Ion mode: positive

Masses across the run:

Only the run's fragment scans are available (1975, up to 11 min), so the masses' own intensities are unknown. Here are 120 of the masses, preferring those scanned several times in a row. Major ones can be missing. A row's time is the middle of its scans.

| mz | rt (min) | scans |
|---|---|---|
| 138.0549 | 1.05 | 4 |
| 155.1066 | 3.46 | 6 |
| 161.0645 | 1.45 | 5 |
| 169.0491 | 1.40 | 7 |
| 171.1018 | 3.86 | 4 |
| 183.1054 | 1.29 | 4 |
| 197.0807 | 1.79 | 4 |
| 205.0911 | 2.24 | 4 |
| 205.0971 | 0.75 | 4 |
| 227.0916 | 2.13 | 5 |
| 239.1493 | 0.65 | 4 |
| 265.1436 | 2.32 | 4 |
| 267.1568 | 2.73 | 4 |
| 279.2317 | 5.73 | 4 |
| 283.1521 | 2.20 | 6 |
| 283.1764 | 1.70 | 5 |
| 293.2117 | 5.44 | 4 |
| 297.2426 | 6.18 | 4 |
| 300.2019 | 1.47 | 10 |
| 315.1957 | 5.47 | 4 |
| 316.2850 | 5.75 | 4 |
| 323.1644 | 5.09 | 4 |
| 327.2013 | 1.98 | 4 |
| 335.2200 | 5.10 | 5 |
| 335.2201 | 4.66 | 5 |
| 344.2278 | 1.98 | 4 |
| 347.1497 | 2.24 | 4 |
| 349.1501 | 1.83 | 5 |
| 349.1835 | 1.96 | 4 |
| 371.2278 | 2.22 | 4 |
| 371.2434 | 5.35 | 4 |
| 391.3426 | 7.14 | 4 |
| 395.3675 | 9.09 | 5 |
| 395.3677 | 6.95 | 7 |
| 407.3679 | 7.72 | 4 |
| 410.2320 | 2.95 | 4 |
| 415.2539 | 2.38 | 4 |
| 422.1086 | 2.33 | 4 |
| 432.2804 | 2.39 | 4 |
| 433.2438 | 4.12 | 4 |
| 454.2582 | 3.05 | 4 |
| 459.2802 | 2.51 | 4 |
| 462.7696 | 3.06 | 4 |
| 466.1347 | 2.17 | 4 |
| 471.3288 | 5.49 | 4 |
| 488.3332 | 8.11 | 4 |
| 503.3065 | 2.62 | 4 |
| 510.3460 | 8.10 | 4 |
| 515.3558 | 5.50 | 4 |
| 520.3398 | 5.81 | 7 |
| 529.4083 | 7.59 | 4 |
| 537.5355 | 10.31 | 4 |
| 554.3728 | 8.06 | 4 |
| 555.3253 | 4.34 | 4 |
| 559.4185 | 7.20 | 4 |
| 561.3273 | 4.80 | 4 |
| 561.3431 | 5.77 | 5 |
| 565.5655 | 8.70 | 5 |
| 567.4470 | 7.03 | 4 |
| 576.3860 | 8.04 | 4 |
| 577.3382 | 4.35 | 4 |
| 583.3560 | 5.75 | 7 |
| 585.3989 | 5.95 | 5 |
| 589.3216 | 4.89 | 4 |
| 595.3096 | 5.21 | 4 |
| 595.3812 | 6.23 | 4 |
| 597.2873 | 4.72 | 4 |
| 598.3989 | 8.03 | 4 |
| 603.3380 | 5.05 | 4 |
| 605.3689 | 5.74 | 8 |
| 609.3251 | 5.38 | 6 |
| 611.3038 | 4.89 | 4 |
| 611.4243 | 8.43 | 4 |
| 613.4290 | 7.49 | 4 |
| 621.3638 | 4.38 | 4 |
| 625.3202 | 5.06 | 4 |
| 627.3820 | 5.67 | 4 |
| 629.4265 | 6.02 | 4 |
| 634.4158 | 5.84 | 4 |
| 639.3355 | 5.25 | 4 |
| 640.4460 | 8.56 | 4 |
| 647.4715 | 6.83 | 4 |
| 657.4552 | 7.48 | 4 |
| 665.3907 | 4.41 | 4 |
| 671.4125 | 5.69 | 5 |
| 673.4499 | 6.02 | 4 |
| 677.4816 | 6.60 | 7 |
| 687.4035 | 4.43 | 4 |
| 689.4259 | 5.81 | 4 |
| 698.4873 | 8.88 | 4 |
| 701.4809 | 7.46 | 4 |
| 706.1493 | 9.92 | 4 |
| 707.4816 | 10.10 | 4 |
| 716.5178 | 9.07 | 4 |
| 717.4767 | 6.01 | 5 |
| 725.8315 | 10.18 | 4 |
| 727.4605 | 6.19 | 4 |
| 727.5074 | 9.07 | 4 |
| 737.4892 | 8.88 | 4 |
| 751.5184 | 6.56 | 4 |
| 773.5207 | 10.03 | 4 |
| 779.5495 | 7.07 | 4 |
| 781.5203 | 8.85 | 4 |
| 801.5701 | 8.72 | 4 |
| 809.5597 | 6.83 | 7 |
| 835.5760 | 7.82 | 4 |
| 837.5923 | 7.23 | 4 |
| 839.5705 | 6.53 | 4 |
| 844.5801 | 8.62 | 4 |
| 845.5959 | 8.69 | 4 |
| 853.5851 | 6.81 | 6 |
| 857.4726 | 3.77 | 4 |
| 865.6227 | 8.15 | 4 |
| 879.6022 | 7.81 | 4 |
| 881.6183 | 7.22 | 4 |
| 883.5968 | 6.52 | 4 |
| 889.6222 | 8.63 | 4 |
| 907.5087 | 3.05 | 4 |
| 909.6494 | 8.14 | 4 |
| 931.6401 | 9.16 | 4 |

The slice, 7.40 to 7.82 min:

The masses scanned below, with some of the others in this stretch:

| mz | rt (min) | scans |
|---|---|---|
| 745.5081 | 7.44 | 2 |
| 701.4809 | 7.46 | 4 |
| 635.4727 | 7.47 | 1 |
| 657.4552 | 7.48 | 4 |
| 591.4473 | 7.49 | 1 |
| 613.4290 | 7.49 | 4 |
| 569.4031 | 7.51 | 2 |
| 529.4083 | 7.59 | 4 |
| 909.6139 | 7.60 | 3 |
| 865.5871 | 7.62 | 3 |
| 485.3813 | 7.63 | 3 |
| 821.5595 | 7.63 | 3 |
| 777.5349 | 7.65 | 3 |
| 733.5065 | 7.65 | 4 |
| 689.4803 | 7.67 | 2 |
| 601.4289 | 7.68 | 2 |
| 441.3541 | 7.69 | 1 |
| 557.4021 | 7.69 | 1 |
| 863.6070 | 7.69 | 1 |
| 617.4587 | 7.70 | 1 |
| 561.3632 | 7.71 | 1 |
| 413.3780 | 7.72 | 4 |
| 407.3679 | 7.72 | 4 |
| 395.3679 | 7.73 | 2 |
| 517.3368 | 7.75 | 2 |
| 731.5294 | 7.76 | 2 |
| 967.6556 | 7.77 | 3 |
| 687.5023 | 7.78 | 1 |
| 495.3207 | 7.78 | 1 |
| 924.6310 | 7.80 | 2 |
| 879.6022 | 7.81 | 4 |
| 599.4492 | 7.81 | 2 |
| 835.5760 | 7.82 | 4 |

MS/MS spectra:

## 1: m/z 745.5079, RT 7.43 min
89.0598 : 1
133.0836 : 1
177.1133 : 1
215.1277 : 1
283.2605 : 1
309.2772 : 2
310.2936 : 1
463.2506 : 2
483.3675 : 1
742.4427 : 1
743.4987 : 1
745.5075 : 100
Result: Tentative composition C38H74NaO12+. Estimated probability 0.80.
Assigned peaks: 89.0598: C4H9O2+; 215.1277: C11H19O4+; 309.2772: C18H38NaO2+; 463.2506: C20H40NaO10+; 745.5075: C38H74NaO12+ precursor
Possible structures for C38H74O12 [M+Na]+ (probability): CCCCCCCCC=CCCCCCCCC(=O)OCCOCCOCCOCCOCCOCCOCCOCCOCCOCCO (in silico): 0.13; CCCCCCCCC=CCCCCCCCCOCCOCCOCCOCCOCCOCCOCCOCCOCCOCC(=O)O: 0.06; C=COCCOCCOCCOCCOCCOCCOCCOCCOCCOCCOC(=O)CCCCCCCCCCCCCCC: 0.03; not listed: 0.78

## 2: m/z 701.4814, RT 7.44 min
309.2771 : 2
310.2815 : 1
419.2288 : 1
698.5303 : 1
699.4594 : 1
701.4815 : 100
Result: [M+Na]+ of C36H70O11; probably CCCCCCCCC=CCCCCCCCC(=O)OCCOCCOCCOCCOCCOCCOCCOCCOCCO or a near isomer. Estimated probability 0.73.
Assigned peaks: 309.2771: C18H38NaO2+; 419.2288: C20H35O9+; 701.4815: C36H70NaO11+ precursor

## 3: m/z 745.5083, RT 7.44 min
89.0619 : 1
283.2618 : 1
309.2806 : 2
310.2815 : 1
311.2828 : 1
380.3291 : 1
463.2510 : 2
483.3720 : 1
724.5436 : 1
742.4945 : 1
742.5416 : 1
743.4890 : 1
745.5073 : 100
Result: Tentative composition C38H74NaO12+. This scan alone may not settle the call.

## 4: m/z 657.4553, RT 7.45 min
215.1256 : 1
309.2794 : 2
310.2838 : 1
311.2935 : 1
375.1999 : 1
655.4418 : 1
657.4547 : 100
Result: Tentatively CCCCCCCCC=CCCCCCCCC(=O)OCCOCCOCCOCCOCCOCCOCCOCCO or a related isomer (C34H66O10, [M+Na]+). Estimated probability 0.60.
Assigned peaks: 215.1256: C9H20NaO4+; 309.2794: C20H37O2+; 311.2935: C20H39O2+; 657.4547: C34H66NaO10+ precursor

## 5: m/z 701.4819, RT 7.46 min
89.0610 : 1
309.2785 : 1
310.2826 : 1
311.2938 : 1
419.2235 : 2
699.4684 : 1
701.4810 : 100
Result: Tentatively CCCCCCCCC=CCCCCCCCC(=O)OCCOCCOCCOCCOCCOCCOCCOCCOCCO or a related isomer (C36H70O11, [M+Na]+). Estimated probability 0.62.
Assigned peaks: 309.2785: C20H37O2+; 311.2938: C20H39O2+; 419.2235: C18H36NaO9+; 701.4810: C36H70NaO11+ precursor

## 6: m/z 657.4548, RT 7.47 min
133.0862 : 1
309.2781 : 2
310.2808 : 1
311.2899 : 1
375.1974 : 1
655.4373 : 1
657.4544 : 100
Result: Tentatively CCCCCCCCC=CCCCCCCCC(=O)OCCOCCOCCOCCOCCOCCOCCOCCO or a related isomer (C34H66O10, [M+Na]+). Estimated probability 0.59.
Assigned peaks: 309.2781: C20H37O2+; 375.1974: C16H32NaO8+; 657.4544: C34H66NaO10+ precursor

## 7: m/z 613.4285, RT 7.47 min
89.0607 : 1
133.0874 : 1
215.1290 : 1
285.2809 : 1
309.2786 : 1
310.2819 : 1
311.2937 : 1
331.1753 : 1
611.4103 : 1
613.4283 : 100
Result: C32H62NaO9+; most likely C32H62O9 as [M+Na]+. No structure assigned. Estimated probability 0.82.
Assigned peaks: 309.2786: C20H37O2+; 311.2937: C20H39O2+; 331.1753: C16H27O7+; 613.4283: C32H62NaO9+ precursor
Possible structures for C32H62O9 [M+Na]+ (probability): CCCCCCCCC=CCCCCCCCC(=O)OCCOCCOCCOCCOCCOCCOCCO (in silico): 0.15; CCCCCCCCC=CCCCCCCCCOCCOCC(OCCO)C1OCC(OCCO)C1OCCO: 0.12; not listed: 0.73

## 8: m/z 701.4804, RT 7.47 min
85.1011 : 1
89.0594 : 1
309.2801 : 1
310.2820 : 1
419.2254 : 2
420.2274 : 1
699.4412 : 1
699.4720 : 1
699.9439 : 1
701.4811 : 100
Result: Tentative composition C36H70NaO11+. This scan alone may not settle the call.

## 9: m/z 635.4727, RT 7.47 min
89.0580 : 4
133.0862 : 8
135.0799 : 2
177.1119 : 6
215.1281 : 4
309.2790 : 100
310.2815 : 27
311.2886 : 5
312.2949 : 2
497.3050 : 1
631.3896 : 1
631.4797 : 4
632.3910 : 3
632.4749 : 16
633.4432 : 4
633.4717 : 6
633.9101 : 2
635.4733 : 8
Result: Comes out with scan 4, and together they fit one molecule, C34H66O10, as [M+Na]+ there and [M+H]+ here. Tentatively CCCCCCCCC=CCCCCCCCC(=O)OCCOCCOCCOCCOCCOCCOCCOCCO or a related isomer (C34H66O10, [M+H]+). Estimated probability 0.53.
Assigned peaks: 309.2790: C20H37O2+; 635.4733: C34H67O10+ precursor

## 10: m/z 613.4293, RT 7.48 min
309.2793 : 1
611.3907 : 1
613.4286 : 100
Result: C32H62NaO9+; most likely C32H62O9 as [M+Na]+. No structure assigned. This scan alone may not settle the call. Estimated probability 0.71.
Assigned peaks: 309.2793: C20H37O2+; 613.4286: C32H62NaO9+ precursor
Possible structures for C32H62O9 [M+Na]+ (probability): CCCCCCCCC=CCCCCCCCC(=O)OCCOCCOCCOCCOCCOCCOCCO (in silico): 0.12; not listed: 0.88

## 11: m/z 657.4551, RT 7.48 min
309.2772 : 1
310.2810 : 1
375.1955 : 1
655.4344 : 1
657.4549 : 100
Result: The ion is C34H66NaO10+. This scan alone may not settle the call.

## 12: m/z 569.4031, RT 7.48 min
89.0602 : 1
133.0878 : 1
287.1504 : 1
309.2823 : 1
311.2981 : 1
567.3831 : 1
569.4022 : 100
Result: Tentative composition C30H58NaO8+. This scan alone may not settle the call.

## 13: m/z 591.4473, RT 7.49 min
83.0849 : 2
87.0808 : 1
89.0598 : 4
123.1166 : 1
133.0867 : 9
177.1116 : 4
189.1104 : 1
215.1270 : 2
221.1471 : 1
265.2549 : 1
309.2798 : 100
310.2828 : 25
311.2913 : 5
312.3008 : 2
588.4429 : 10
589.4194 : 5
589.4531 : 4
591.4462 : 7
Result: Elutes with scan 7, and the two masses fit one molecule, C32H62O9, as [M+Na]+ there and [M+H]+ here. The ion is then C32H63O9+.
Assigned peaks: 309.2798: C20H37O2+; 591.4462: C32H63O9+ precursor
Possible structures for C32H62O9 [M+H]+ (probability): CCCCCCCCC=CCCCCCCCC(=O)OCCOCCOCCOCCOCCOCCOCCO (in silico): 0.18; not listed: 0.82

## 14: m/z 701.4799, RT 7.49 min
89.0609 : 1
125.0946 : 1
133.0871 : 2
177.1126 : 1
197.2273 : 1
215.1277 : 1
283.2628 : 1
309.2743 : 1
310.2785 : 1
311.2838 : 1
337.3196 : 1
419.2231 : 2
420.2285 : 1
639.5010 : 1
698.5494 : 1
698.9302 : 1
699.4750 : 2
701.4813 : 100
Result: Tentative composition C36H70NaO11+. This scan alone may not settle the call.

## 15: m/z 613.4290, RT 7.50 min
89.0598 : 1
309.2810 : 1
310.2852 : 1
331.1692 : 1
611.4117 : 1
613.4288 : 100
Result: C32H62NaO9+; most likely C32H62O9 as [M+Na]+. No structure assigned.

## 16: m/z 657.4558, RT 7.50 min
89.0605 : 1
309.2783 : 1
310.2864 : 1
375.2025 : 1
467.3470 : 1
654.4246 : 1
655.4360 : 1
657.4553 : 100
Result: Tentatively CCCCCCCCC=CCCCCCCCC(=O)OCCOCCOCCOCCOCCOCCOCCOCCO or a related isomer (C34H66O10, [M+Na]+). Estimated probability 0.56.
Assigned peaks: 309.2783: C20H37O2+; 375.2025: C18H31O8+; 657.4553: C34H66NaO10+ precursor

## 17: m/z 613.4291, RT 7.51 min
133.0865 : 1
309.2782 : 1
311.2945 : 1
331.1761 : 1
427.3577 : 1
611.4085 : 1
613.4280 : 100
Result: Tentative composition C32H62NaO9+. This scan alone may not settle the call. Estimated probability 0.83.
Assigned peaks: 309.2782: C20H37O2+; 311.2945: C20H39O2+; 331.1761: C16H27O7+; 427.3577: C29H47O2+; 613.4280: C32H62NaO9+ precursor

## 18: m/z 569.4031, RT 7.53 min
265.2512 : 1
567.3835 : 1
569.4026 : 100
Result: C30H58NaO8+; most likely C30H58O8 as [M+Na]+. No structure assigned. This scan alone may not settle the call. Estimated probability 0.75.
Assigned peaks: 265.2512: C16H34NaO+; 569.4026: C30H58NaO8+ precursor
Possible structures for C30H58O8 [M+Na]+ (probability): CCCCCCCCC=CCCCCCCCC(=O)OCCOCCOCCOCCOCCOCCO: 0.35; not listed: 0.65

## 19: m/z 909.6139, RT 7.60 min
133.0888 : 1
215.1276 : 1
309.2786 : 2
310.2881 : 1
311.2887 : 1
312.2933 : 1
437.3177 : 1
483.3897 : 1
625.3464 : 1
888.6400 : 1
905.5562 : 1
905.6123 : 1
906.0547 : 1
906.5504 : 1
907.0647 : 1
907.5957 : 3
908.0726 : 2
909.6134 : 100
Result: No confident formula. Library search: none.

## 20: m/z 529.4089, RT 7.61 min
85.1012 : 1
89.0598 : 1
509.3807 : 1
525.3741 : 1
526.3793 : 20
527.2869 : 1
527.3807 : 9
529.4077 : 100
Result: Tentative composition C28H58NaO7+. Another ion of the same compound would help confirm this.

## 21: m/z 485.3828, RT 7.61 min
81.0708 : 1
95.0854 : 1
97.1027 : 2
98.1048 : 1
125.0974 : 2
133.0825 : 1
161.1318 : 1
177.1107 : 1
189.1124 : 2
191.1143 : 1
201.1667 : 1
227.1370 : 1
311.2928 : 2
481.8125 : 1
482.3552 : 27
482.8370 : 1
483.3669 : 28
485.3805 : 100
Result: Tentative composition C26H54NaO6+. This scan alone may not settle the call.

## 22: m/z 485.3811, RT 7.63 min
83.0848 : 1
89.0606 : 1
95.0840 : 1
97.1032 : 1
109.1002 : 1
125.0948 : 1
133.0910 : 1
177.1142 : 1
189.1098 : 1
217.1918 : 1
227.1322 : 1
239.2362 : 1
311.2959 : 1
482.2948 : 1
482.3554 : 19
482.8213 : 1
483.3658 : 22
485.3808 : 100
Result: Tentative composition C26H54NaO6+. This scan alone may not settle the call.

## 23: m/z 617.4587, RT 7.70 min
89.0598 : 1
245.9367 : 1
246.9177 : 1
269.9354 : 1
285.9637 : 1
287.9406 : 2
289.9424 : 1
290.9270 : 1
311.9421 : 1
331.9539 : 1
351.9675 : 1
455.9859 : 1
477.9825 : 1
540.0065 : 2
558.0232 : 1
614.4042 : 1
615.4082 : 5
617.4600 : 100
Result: Tentative composition C32H66NaO9+. Another ion of the same compound would help confirm this.

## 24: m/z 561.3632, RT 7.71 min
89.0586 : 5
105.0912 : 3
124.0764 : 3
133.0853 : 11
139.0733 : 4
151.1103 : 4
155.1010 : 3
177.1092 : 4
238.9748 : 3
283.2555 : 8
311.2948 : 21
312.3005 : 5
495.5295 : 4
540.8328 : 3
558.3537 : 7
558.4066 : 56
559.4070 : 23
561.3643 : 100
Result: Fragments with one fitting formula: 124.0764 C7H10NO+, 105.0912 C5H13O2+. No confident formula. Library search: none.

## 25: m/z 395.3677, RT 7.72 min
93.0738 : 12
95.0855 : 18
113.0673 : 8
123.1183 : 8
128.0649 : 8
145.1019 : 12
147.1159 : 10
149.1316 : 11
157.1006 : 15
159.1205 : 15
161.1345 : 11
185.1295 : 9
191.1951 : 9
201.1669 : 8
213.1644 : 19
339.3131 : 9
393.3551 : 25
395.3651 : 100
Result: Tentative composition C29H47+.

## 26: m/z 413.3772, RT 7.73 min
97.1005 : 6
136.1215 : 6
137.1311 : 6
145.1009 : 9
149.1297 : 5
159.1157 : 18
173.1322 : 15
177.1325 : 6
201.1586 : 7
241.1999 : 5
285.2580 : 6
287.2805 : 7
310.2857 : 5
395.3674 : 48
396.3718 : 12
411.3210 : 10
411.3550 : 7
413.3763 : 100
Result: The ion is C29H49O+.

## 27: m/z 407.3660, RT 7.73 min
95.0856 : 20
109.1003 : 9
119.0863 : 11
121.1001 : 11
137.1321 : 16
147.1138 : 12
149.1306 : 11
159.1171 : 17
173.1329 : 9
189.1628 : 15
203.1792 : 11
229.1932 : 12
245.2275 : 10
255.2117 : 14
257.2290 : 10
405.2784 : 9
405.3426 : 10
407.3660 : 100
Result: Tentative composition C30H47+. This scan alone may not settle the call.

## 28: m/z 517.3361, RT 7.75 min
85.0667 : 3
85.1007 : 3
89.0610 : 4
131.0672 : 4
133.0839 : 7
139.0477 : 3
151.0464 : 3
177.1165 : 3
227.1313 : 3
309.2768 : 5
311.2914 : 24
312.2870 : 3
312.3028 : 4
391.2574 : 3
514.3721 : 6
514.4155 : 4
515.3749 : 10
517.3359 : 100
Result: Tentative composition C27H49O9+. This scan alone may not settle the call.

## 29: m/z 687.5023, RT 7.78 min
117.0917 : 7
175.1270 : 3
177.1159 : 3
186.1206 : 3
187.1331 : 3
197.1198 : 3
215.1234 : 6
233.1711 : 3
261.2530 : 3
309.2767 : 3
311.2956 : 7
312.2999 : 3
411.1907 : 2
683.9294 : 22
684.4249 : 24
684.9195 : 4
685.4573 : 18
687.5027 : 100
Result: Fragments with one fitting formula: 117.0917 C6H13O2+. No confident formula. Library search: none.

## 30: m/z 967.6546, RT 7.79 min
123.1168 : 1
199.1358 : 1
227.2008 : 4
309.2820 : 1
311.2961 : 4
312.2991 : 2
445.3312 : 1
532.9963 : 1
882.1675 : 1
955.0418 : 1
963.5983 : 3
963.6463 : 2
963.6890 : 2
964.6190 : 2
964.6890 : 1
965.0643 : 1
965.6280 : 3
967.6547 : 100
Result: Tentative composition C48H96NaO17+. Another ion of the same compound would help confirm this.

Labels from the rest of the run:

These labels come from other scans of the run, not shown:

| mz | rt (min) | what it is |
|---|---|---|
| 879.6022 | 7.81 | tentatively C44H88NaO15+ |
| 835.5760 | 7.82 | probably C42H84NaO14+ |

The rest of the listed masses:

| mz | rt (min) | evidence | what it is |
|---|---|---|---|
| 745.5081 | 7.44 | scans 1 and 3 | tentatively C38H74NaO12+ |
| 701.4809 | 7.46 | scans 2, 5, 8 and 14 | likely CCCCCCCCC=CCCCCCCCC(=O)OCCOCCOCCOCCOCCOCCOCCOCCOCCO or an isomer, C36H70O11 [M+Na]+, usually a lab contaminant |
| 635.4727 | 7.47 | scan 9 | tentatively CCCCCCCCC=CCCCCCCCC(=O)OCCOCCOCCOCCOCCOCCOCCOCCO or an isomer, C34H66O10 [M+H]+, usually a lab contaminant |
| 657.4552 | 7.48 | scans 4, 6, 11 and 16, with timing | probably [M+Na]+ of the molecule that gives 635.4727 (C34H66O10), usually a lab contaminant |
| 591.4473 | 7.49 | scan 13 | probably C32H62O9 [M+H]+ |
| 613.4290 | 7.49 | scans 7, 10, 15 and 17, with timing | probably [M+Na]+ of the molecule that gives 591.4473 (C32H62O9) |
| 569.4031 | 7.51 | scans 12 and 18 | probably C30H58O8 [M+Na]+ |
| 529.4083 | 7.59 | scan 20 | tentatively C28H58NaO7+ |
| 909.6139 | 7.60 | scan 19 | not assigned |
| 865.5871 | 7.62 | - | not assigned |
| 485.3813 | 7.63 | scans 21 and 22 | tentatively C26H54NaO6+ |
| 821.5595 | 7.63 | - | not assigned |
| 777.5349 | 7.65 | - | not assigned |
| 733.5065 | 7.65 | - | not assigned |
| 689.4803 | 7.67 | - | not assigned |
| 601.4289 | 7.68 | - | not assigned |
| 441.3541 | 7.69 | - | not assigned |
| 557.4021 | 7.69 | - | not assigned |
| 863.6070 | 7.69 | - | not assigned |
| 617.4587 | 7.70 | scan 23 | tentatively C32H66NaO9+ |
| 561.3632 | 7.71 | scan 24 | not assigned |
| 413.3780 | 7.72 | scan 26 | probably C29H49O+ |
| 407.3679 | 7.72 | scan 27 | tentatively C30H47+ |
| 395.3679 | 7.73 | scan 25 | tentatively C29H47+ |
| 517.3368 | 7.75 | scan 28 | tentatively C27H49O9+ |
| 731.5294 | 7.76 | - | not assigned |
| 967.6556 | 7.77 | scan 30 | tentatively C48H96NaO17+ |
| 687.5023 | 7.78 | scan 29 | not assigned |
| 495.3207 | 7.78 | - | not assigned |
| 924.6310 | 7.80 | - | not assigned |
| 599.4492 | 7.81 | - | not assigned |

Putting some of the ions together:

- At 7.47 min, 2 masses probably come from one molecule, tentatively CCCCCCCCC=CCCCCCCCC(=O)OCCOCCOCCOCCOCCOCCOCCOCCO or an isomer (C34H66O10), usually a lab contaminant: 635.4727 [M+H]+ and 657.4552 [M+Na]+.
- At 7.49 min, 2 masses probably come from one molecule, C32H62O9: 591.4473 [M+H]+ and 613.4290 [M+Na]+.